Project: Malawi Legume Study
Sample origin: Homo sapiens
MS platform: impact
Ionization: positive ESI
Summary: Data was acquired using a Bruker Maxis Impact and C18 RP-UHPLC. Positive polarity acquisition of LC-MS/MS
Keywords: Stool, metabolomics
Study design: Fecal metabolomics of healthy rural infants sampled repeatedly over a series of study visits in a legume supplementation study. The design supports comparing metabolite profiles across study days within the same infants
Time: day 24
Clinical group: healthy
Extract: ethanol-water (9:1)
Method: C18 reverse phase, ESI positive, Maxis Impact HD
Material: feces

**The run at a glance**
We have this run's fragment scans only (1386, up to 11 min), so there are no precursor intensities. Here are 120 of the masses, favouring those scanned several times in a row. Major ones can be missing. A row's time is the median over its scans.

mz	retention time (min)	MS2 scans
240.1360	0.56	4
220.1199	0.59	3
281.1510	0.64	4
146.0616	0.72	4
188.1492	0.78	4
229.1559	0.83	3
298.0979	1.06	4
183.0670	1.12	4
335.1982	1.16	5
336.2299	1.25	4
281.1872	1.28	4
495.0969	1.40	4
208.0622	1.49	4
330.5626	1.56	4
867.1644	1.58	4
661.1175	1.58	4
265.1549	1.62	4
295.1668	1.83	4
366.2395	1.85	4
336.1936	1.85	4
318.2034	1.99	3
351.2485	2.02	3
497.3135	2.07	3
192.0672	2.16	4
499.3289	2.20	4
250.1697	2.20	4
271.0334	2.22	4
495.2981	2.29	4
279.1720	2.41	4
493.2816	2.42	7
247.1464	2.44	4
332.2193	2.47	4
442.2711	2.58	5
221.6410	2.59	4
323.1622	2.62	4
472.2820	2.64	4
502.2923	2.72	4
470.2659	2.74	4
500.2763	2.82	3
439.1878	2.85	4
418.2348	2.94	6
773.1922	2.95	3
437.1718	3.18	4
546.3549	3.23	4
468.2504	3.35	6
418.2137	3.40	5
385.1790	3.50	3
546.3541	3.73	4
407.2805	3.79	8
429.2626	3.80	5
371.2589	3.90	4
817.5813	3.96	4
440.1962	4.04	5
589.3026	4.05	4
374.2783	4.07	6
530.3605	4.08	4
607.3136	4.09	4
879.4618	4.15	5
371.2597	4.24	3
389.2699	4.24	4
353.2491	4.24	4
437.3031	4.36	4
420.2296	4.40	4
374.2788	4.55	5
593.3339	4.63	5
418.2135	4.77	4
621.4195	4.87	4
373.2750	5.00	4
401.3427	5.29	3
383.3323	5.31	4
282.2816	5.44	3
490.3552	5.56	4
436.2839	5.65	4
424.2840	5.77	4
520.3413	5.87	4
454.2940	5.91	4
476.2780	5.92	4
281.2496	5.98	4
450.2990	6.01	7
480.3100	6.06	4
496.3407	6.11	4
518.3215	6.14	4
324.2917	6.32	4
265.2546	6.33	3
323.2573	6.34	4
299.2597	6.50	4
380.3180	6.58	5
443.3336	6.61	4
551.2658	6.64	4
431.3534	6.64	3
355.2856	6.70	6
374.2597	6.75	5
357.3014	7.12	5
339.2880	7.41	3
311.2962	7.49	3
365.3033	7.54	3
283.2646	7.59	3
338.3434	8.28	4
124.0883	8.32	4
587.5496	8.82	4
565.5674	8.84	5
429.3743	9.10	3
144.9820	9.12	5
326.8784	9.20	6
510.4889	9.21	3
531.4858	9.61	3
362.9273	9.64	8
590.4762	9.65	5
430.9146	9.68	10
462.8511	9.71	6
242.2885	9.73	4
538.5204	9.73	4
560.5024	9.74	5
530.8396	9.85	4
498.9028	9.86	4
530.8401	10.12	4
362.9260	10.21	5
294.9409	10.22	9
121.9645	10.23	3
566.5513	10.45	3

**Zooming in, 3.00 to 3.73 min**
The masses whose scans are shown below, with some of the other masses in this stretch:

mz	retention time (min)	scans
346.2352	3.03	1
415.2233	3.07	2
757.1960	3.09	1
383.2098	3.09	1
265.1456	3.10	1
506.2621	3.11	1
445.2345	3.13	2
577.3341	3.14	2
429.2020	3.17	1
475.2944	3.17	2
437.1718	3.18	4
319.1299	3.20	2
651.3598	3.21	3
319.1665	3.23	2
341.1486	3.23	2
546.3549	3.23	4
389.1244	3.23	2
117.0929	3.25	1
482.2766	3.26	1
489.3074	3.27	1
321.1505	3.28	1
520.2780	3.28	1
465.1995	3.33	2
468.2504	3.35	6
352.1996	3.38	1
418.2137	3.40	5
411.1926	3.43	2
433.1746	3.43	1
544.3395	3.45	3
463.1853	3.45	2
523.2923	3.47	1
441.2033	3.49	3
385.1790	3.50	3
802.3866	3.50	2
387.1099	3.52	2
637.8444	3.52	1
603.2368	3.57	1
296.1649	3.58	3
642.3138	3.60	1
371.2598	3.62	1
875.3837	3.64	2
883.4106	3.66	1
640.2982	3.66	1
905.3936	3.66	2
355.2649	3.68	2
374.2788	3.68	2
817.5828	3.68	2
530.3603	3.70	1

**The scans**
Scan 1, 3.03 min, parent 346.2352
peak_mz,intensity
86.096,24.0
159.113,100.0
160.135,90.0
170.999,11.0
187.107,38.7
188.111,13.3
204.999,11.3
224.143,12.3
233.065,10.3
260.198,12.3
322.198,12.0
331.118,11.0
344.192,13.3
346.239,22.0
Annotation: Low-mass fragments fit 86.096 C5H12N+. Candidate ion formulas, none certain: C16H32N3O5+, score 0.08. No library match.

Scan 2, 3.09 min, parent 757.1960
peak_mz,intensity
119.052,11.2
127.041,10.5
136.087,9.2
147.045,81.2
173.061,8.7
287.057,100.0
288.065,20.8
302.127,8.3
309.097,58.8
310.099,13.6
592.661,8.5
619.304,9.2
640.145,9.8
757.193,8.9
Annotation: C36H37O18+; most likely C36H36O18 as [M+H]+. No structure assigned. Likely class: Flavonoids.
Annotated peaks: m/z 127.041 C6H7O3+; m/z 147.045 C9H7O2+; m/z 173.061 C11H9O2+; m/z 287.057 C15H11O6+; m/z 309.097 C15H17O7+; m/z 757.193 C36H37O18+ (precursor)
Ranked candidates for C36H36O18 [M+H]+: O=C(C=Cc1ccc(O)cc1)OC1C(Oc2c(-c3ccc(O)cc3)oc3cc(OC4OC(CO)C(O)C(O)C4O)cc(O)c3c2=O)OC(CO)C(O)C1O: 0.10; something else: 0.90

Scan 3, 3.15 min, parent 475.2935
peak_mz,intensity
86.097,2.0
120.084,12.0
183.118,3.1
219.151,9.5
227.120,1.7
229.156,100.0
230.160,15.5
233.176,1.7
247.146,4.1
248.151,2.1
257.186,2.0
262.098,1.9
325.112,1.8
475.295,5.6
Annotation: Composition C25H39N4O5+; not identified further.
Annotated peaks: m/z 219.151 C13H19N2O+; m/z 229.156 C11H21N2O3+; m/z 247.146 C14H19N2O2+; m/z 475.295 C25H39N4O5+ (precursor)

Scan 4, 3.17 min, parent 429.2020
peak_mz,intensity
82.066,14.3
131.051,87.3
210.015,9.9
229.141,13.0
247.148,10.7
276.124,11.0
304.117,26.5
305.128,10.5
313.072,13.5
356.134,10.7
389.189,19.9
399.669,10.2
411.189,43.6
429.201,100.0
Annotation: Losses from the precursor: H2O to 411.189. Low-mass fragments fit 82.066 C5H8N+. No confident formula. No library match.

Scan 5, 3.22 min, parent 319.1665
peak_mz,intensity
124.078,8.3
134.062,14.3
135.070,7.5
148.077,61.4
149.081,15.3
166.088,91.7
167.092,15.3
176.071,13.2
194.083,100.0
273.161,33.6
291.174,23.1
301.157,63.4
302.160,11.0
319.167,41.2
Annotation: C17H23N2O4+; most likely C17H22N2O4 as [M+H]+. No structure assigned.
Annotated peaks: m/z 124.078 C7H10NO+ loss of C10H13NO3; m/z 134.062 C8H8NO+ loss of C9H15NO3; m/z 148.077 C9H10NO+ loss of C8H13NO3; m/z 166.088 C9H12NO2+ loss of C8H11NO2; m/z 176.071 C10H10NO2+ loss of C7H13NO2; m/z 194.083 C10H12NO3+ loss of C7H11NO; m/z 273.161 C16H21N2O2+ loss of CH2O2; m/z 291.174 C16H23N2O3+ loss of CO; m/z 301.157 C17H21N2O3+ loss of H2O; m/z 319.167 C17H23N2O4+ (precursor)

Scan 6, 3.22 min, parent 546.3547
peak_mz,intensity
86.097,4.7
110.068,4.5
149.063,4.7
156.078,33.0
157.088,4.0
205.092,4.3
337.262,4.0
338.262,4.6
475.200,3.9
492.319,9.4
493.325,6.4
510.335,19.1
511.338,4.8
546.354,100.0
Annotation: Tentative composition C30H48N3O6+. Likely class: Steroids and steroid derivatives.
Annotated peaks: m/z 86.097 C5H12N+; m/z 156.078 C6H10N3O2+; m/z 157.088 C8H13O3+; m/z 338.262 C22H32N3+; m/z 493.325 C27H45N2O6+ loss of C3H3N; m/z 510.335 C30H44N3O4+ loss of 2 H2O
Ranked candidates for C30H47N3O6 [M+H]+: CC(CCC(=O)c1ncc(CC(N)C(=O)O)[nH]1)C1CCC2C3C(O)CC4CC(O)CCC4(C)C3CC(O)C12C: 0.14; His-CA, CC(CCC(=O)NC(Cc1cnc[nH]1)C(=O)O)C1CCC2C3C(O)CC4CC(O)CCC4(C)C3CC(O)C12C: 0.10; something else: 0.76

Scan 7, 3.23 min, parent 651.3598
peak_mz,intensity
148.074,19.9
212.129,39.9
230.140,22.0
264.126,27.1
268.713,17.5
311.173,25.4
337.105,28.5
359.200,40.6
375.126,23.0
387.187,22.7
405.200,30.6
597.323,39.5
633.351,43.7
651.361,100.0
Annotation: C32H51N4O10+; most likely C32H50N4O10 as [M+H]+. No structure assigned. This scan alone may not settle the call.
Annotated peaks: m/z 212.129 C11H18NO3+; m/z 230.140 C11H20NO4+; m/z 264.126 C14H18NO4+; m/z 359.200 C20H27N2O4+; m/z 597.323 C28H45N4O10+ loss of C4H6; m/z 633.351 C32H49N4O9+ loss of H2O; m/z 651.361 C32H51N4O10+ (precursor)
Ranked candidates for C32H50N4O10 [M+H]+: CC(C)CC(NC(=O)C(Cc1ccccc1)NCC(=O)C(O)C(O)C(O)CO)C(=O)NC(CC(C)C)C(=O)N1CCCC1C(=O)O (in silico): 0.13; something else: 0.87

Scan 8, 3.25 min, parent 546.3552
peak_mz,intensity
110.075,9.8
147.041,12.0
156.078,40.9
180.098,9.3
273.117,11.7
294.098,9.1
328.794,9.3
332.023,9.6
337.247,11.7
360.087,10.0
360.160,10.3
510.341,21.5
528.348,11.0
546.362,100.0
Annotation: Tentative composition C30H48N3O6+. This scan alone may not settle the call.
Annotated peaks: m/z 147.041 C4H7N2O4+; m/z 156.078 C6H10N3O2+; m/z 180.098 C5H14N3O4+; m/z 294.098 C14H16NO6+; m/z 360.160 C18H22N3O5+ loss of C12H26O; m/z 510.341 C30H44N3O4+ loss of 2 H2O; m/z 528.348 C30H46N3O5+ loss of H2O; m/z 546.362 C30H48N3O6+ (precursor)

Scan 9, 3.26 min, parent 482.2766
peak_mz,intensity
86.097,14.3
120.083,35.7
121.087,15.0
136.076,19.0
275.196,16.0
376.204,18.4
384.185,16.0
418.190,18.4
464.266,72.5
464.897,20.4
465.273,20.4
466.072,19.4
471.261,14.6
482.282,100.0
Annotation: Losses from the precursor: H2O to 464.266. Low-mass fragments fit 86.097 C5H12N+. No confident formula. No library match.

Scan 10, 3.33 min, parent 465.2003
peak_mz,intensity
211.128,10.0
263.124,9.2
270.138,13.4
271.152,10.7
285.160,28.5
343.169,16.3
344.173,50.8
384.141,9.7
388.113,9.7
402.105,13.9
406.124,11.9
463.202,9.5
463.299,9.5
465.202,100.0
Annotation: Tentative composition C24H30N2NaO6+. Another ion of the same compound would help confirm this.
Annotated peaks: m/z 211.128 C7H19N2O5+; m/z 384.141 C19H23NNaO6+ loss of C5H7N; m/z 406.124 C21H21NNaO6+ loss of C3H9N; m/z 465.202 C24H30N2NaO6+ (precursor)

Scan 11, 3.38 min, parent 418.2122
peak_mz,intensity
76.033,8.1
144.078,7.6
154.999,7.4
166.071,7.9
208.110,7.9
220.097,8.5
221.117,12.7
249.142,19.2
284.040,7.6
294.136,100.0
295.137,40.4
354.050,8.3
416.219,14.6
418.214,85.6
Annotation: Tentative composition C25H28N3O3+. This scan alone may not settle the call.
Annotated peaks: m/z 144.078 C5H10N3O2+; m/z 208.110 C10H14N3O2+; m/z 220.097 C12H14NO3+ loss of C13H14N2; m/z 249.142 C17H17N2+ loss of C8H11NO3; m/z 418.214 C25H28N3O3+ (precursor)
Ranked candidates: Milveterol, O=CNc1cc(C(O)CNCCc2ccc(NCC(O)c3ccccc3)cc2)ccc1O as [M+H-H2O]+: 0.09; CCc1cc(C(=O)OOCc2ccccc2)c(C)nc1-c1ccc2c(ccn2C)c1 as [M+NH4]+: 0.03; something else: 0.88

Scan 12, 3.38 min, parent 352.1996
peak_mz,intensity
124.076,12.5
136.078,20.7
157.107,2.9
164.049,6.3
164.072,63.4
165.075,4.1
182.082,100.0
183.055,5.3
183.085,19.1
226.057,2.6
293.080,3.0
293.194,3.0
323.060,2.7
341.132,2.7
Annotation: Candidate ion formulas, none certain: C15H30NO8+, score 0.19. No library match.

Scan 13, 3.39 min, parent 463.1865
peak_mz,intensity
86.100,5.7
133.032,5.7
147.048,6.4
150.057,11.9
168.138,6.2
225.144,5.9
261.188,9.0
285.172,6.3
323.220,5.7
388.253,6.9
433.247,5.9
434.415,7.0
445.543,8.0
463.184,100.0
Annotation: Tentative composition C24H28N2NaO6+. This scan alone may not settle the call.

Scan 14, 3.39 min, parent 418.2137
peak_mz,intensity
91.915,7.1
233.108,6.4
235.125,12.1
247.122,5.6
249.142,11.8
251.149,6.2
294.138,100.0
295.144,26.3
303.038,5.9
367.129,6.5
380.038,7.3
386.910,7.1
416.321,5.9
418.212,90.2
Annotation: Tentative composition C25H28N3O3+.
Annotated peaks: m/z 233.108 C16H13N2+ loss of C9H15NO3; m/z 235.125 C16H15N2+ loss of C9H13NO3; m/z 249.142 C17H17N2+ loss of C8H11NO3; m/z 418.212 C25H28N3O3+ (precursor)

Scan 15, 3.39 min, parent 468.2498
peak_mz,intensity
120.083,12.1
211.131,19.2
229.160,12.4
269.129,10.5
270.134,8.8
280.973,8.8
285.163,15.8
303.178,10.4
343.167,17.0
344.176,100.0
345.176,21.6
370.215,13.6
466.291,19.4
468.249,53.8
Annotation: Candidate ion formulas, none certain: C26H34N3O5+, score 0.15. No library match.

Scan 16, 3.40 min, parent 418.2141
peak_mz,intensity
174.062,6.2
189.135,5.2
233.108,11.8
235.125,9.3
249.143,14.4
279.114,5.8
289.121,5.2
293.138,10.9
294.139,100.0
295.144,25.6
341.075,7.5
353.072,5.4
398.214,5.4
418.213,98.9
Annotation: C25H28N3O3+; most likely C25H27N3O3 as [M+H]+. No structure assigned. This scan alone may not settle the call.
Annotated peaks: m/z 233.108 C16H13N2+ loss of C9H15NO3; m/z 235.125 C16H15N2+ loss of C9H13NO3; m/z 279.114 C17H15N2O2+ loss of C8H13NO; m/z 289.121 C20H17O2+ loss of C5H11N3O; m/z 418.213 C25H28N3O3+ (precursor)

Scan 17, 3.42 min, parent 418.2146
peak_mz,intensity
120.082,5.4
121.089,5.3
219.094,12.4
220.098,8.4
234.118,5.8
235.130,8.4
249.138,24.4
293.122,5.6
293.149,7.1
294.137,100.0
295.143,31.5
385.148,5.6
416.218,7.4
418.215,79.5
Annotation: Tentative composition C25H28N3O3+. This scan alone may not settle the call.
Annotated peaks: m/z 120.082 C8H10N+; m/z 219.094 C15H11N2+ loss of C10H17NO3; m/z 220.098 C12H14NO3+ loss of C13H14N2; m/z 249.138 C17H17N2+ loss of C8H11NO3; m/z 295.143 C18H19N2O2+ loss of C7H9NO; m/z 418.215 C25H28N3O3+ (precursor)

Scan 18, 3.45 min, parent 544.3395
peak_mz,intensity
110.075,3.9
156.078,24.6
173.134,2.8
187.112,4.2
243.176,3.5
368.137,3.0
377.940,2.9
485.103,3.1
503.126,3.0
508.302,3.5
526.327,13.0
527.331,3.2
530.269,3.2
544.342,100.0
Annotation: Tentative composition C30H46N3O6+. Likely class: Steroids and steroid derivatives. This scan alone may not settle the call.
Annotated peaks: m/z 156.078 C6H10N3O2+; m/z 173.134 C13H17+; m/z 187.112 C13H15O+; m/z 243.176 C17H23O+; m/z 526.327 C30H44N3O5+ loss of H2O; m/z 544.342 C30H46N3O6+ (precursor)

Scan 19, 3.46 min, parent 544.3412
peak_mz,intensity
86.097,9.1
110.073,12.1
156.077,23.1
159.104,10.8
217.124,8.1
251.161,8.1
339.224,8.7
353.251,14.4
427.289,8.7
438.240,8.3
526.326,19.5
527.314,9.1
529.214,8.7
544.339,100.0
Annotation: Tentative composition C30H46N3O6+. Likely class: Steroids and steroid derivatives. This scan alone may not settle the call.
Annotated peaks: m/z 86.097 C5H12N+; m/z 110.073 C5H8N3+; m/z 156.077 C6H10N3O2+; m/z 159.104 C8H15O3+; m/z 217.124 C14H17O2+; m/z 251.161 C10H23N2O5+; m/z 353.251 C24H33O2+ loss of C6H13N3O4; m/z 427.289 C27H39O4+ loss of C3H7N3O2; m/z 526.326 C30H44N3O5+ loss of H2O; m/z 527.314 C30H43N2O6+ loss of NH3; m/z 544.339 C30H46N3O6+ (precursor)

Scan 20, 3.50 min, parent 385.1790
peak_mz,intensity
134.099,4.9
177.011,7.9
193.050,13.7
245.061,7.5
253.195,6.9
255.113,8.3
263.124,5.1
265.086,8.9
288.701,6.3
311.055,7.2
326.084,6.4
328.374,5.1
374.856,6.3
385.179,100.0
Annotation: Tentative composition C21H25N2O5+. This scan alone may not settle the call.

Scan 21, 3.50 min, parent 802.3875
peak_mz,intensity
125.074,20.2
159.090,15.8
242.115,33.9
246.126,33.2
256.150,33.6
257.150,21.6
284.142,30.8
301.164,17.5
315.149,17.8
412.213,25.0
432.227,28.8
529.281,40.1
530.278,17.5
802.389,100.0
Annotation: C40H52N9O9+; most likely C40H51N9O9 as [M+H]+. No structure assigned. Likely class: Carboxylic acids and derivatives. This scan alone may not settle the call.
Ranked candidates for C40H51N9O9 [M+H]+: CC(C)C(NC(=O)C(CCC(N)=O)NC(=O)C(Cc1c[nH]c2ccccc12)NC(=O)C1CCCN1C(=O)C(Cc1c[nH]c2ccccc12)NC(=O)C(N)CO)C(=O)O (in silico): 0.14; something else: 0.86

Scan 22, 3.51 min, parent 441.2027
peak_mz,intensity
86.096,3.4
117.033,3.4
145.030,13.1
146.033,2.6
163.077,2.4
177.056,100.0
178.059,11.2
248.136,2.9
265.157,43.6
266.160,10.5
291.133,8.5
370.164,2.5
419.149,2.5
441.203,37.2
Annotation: Level 3: C24H28N2O6 | [M+H]+ | Diferuloyl putrescine or isomer | COc1cc(C=CC(=O)NCCCCNC(=O)C=Cc2ccc(O)c(OC)c2)ccc1O. Belongs to Benzenoids > Phenols.
Annotated peaks: m/z 117.033 C8H5O+; m/z 145.030 C9H5O2+; m/z 177.056 C10H9O3+; m/z 265.157 C14H21N2O3+ loss of C10H8O3; m/z 441.203 C24H29N2O6+ (precursor)

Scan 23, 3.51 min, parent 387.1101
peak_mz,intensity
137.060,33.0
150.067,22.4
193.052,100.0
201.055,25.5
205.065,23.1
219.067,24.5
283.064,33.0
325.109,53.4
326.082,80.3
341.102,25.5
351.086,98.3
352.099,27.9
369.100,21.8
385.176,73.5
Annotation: Tentative composition C20H19O8+.
Annotated peaks: m/z 137.060 C8H9O2+; m/z 193.052 C10H9O4+ loss of C10H10O4; m/z 201.055 C12H9O3+ loss of C8H10O5; m/z 205.065 C15H9O+ loss of C5H10O7; m/z 219.067 C12H11O4+ loss of C8H8O4; m/z 283.064 C16H11O5+ loss of C4H8O3; m/z 325.109 C19H17O5+ loss of CH2O3; m/z 341.102 C19H17O6+ loss of CH2O2; m/z 351.086 C20H15O6+ loss of 2 H2O; m/z 369.100 C20H17O7+ loss of H2O
Ranked candidates for C20H18O8 [M+H]+: DCA-CC, COc1cc(C2Oc3c(OC)cc(C=CC(=O)O)cc3C2C(=O)O)ccc1O: 0.20; 8,5'-Diferulic acid, COc1cc(C=C(C(=O)O)c2cc(C=CC(=O)O)cc(OC)c2O)ccc1O: 0.11; COc1cc(C=CC(=O)O)ccc1Oc1cc(C=CC(=O)O)cc(OC)c1O: 0.04; something else: 0.65

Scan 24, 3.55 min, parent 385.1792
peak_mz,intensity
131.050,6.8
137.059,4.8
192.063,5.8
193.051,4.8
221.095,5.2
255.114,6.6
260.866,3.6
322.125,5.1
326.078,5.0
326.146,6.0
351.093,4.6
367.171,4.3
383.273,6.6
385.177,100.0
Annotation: Tentative composition C21H25N2O5+. This scan alone may not settle the call.

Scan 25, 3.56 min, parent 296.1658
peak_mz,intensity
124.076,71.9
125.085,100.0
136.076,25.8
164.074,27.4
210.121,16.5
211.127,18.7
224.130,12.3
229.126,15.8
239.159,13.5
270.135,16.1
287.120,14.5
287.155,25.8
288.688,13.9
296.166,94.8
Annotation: Tentative composition C19H22NO2+.

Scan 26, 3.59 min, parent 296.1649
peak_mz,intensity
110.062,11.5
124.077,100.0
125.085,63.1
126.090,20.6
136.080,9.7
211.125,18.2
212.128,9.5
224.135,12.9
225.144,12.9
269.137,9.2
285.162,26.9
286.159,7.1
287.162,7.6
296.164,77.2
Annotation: C19H22NO2+; most likely C19H21NO2 as [M+H]+. No structure assigned. This scan alone may not settle the call.
Annotated peaks: m/z 110.062 C6H8NO+ loss of C13H14O; m/z 124.077 C7H10NO+ loss of C12H12O; m/z 296.164 C19H22NO2+ (precursor)

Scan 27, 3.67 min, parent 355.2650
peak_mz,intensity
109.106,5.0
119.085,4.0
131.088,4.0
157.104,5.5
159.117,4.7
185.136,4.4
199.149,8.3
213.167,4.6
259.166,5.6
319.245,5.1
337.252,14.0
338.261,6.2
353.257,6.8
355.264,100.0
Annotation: Tentative composition C24H35O2+. Possibly formed in the source.
Annotated peaks: m/z 119.085 C9H11+; m/z 131.088 C10H11+; m/z 157.104 C12H13+ loss of C12H22O2; m/z 159.117 C12H15+ loss of C12H20O2; m/z 185.136 C14H17+ loss of C10H18O2; m/z 199.149 C15H19+ loss of C9H16O2; m/z 213.167 C16H21+ loss of C8H14O2; m/z 319.245 C24H31+ loss of 2 H2O; m/z 337.252 C24H33O+ loss of H2O; m/z 355.264 C24H35O2+ (precursor)

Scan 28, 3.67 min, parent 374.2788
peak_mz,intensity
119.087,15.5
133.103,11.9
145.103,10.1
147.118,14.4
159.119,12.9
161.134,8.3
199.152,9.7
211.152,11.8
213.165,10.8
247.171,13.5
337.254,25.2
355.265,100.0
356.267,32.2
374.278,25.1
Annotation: Candidate ion formulas, none certain: C20H37N3NaO2+, score 0.10. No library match.

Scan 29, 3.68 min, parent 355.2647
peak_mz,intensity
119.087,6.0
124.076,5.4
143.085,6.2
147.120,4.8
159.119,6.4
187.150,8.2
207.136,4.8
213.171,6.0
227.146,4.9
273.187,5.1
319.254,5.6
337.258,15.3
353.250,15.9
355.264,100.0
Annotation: Tentative composition C24H35O2+. Possibly formed in the source.

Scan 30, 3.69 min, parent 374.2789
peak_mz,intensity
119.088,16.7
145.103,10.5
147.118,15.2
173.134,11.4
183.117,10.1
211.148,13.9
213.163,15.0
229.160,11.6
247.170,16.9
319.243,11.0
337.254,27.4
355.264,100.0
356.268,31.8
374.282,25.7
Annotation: Candidate ion formulas, none certain: C22H36N3O2+, score 0.76; C20H37N3NaO2+, score 0.09. Top candidate: [M+H]+ of C22H35N3O2. Under C22H36N3O2+: peaks explained: 319.243 C19H31N2O2+, 247.170 C16H23O2+, 229.160 C16H21O+, 211.148 C16H19+, 183.117 C14H15+, 173.134 C13H17+, 147.118 C11H15+, 145.103 C11H13+, 119.088 C9H11+. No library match.

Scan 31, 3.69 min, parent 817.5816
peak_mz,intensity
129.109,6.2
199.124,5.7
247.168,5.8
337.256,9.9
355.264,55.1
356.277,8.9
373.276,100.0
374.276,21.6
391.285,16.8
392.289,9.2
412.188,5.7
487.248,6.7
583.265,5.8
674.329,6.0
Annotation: Tentative composition C48H81O10+.
Annotated peaks: m/z 355.264 C24H35O2+; m/z 373.276 C24H37O3+; m/z 391.285 C24H39O4+

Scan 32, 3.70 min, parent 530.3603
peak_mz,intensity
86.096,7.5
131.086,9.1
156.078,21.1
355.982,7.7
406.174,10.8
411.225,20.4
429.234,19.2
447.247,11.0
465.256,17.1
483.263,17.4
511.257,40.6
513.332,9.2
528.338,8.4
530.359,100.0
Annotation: Losses from the precursor: NH3 to 513.332. Low-mass fragments fit 86.096 C5H12N+. No confident formula. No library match.

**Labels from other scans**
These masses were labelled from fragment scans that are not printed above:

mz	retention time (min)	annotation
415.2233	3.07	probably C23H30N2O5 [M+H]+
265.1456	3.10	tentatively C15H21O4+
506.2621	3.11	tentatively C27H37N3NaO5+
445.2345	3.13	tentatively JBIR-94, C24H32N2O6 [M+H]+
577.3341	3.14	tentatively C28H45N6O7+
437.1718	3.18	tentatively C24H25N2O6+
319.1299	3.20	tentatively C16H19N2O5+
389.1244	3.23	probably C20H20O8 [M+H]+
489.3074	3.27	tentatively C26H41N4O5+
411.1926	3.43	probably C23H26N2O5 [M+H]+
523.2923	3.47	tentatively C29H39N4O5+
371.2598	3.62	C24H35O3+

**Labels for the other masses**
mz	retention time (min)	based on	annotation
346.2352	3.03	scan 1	unknown
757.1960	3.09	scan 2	probably C36H36O18 [M+H]+
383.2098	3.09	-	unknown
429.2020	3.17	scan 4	unknown
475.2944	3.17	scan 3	C25H39N4O5+
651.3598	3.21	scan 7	probably C32H50N4O10 [M+H]+
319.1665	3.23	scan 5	probably C17H22N2O4 [M+H]+
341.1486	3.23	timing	probably [M+Na]+ of the molecule that gives 319.1665 (C17H22N2O4)
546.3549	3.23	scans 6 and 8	tentatively C30H48N3O6+
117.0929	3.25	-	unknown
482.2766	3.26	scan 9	unknown
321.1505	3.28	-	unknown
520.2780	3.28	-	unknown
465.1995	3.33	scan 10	tentatively C24H30N2NaO6+
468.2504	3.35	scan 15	unknown
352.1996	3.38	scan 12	unknown
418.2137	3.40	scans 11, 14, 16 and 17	probably C25H27N3O3 [M+H]+
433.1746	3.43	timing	probably [M+Na]+ of the molecule that gives 411.1926 (C23H26N2O5)
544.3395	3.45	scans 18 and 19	tentatively C30H46N3O6+
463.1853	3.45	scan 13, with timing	probably [M+Na]+ of the molecule that gives 441.2033 (tentatively Diferuloyl putrescine or an isomer)
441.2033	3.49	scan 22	tentatively Diferuloyl putrescine or an isomer, C24H28N2O6 [M+H]+
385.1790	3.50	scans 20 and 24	tentatively C21H25N2O5+
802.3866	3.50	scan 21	probably C40H51N9O9 [M+H]+
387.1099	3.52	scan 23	tentatively C20H19O8+
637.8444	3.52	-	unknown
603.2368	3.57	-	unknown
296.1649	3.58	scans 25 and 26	probably C19H21NO2 [M+H]+
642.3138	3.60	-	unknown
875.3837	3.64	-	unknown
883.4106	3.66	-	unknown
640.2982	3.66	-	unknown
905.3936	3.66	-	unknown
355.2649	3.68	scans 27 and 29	tentatively C24H35O2+
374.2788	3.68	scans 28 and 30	unknown
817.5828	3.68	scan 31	tentatively C48H81O10+
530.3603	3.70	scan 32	unknown

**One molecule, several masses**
- At 3.23 min, 2 masses probably come from one molecule, C17H22N2O4: 319.1665 [M+H]+ and 341.1486 [M+Na]+.
- At 3.43 min, 2 masses probably come from one molecule, C23H26N2O5: 411.1926 [M+H]+ and 433.1746 [M+Na]+.
- At 3.49 min, 2 masses probably come from one molecule, tentatively Diferuloyl putrescine or an isomer (C24H28N2O6): 441.2033 [M+H]+ and 463.1853 [M+Na]+.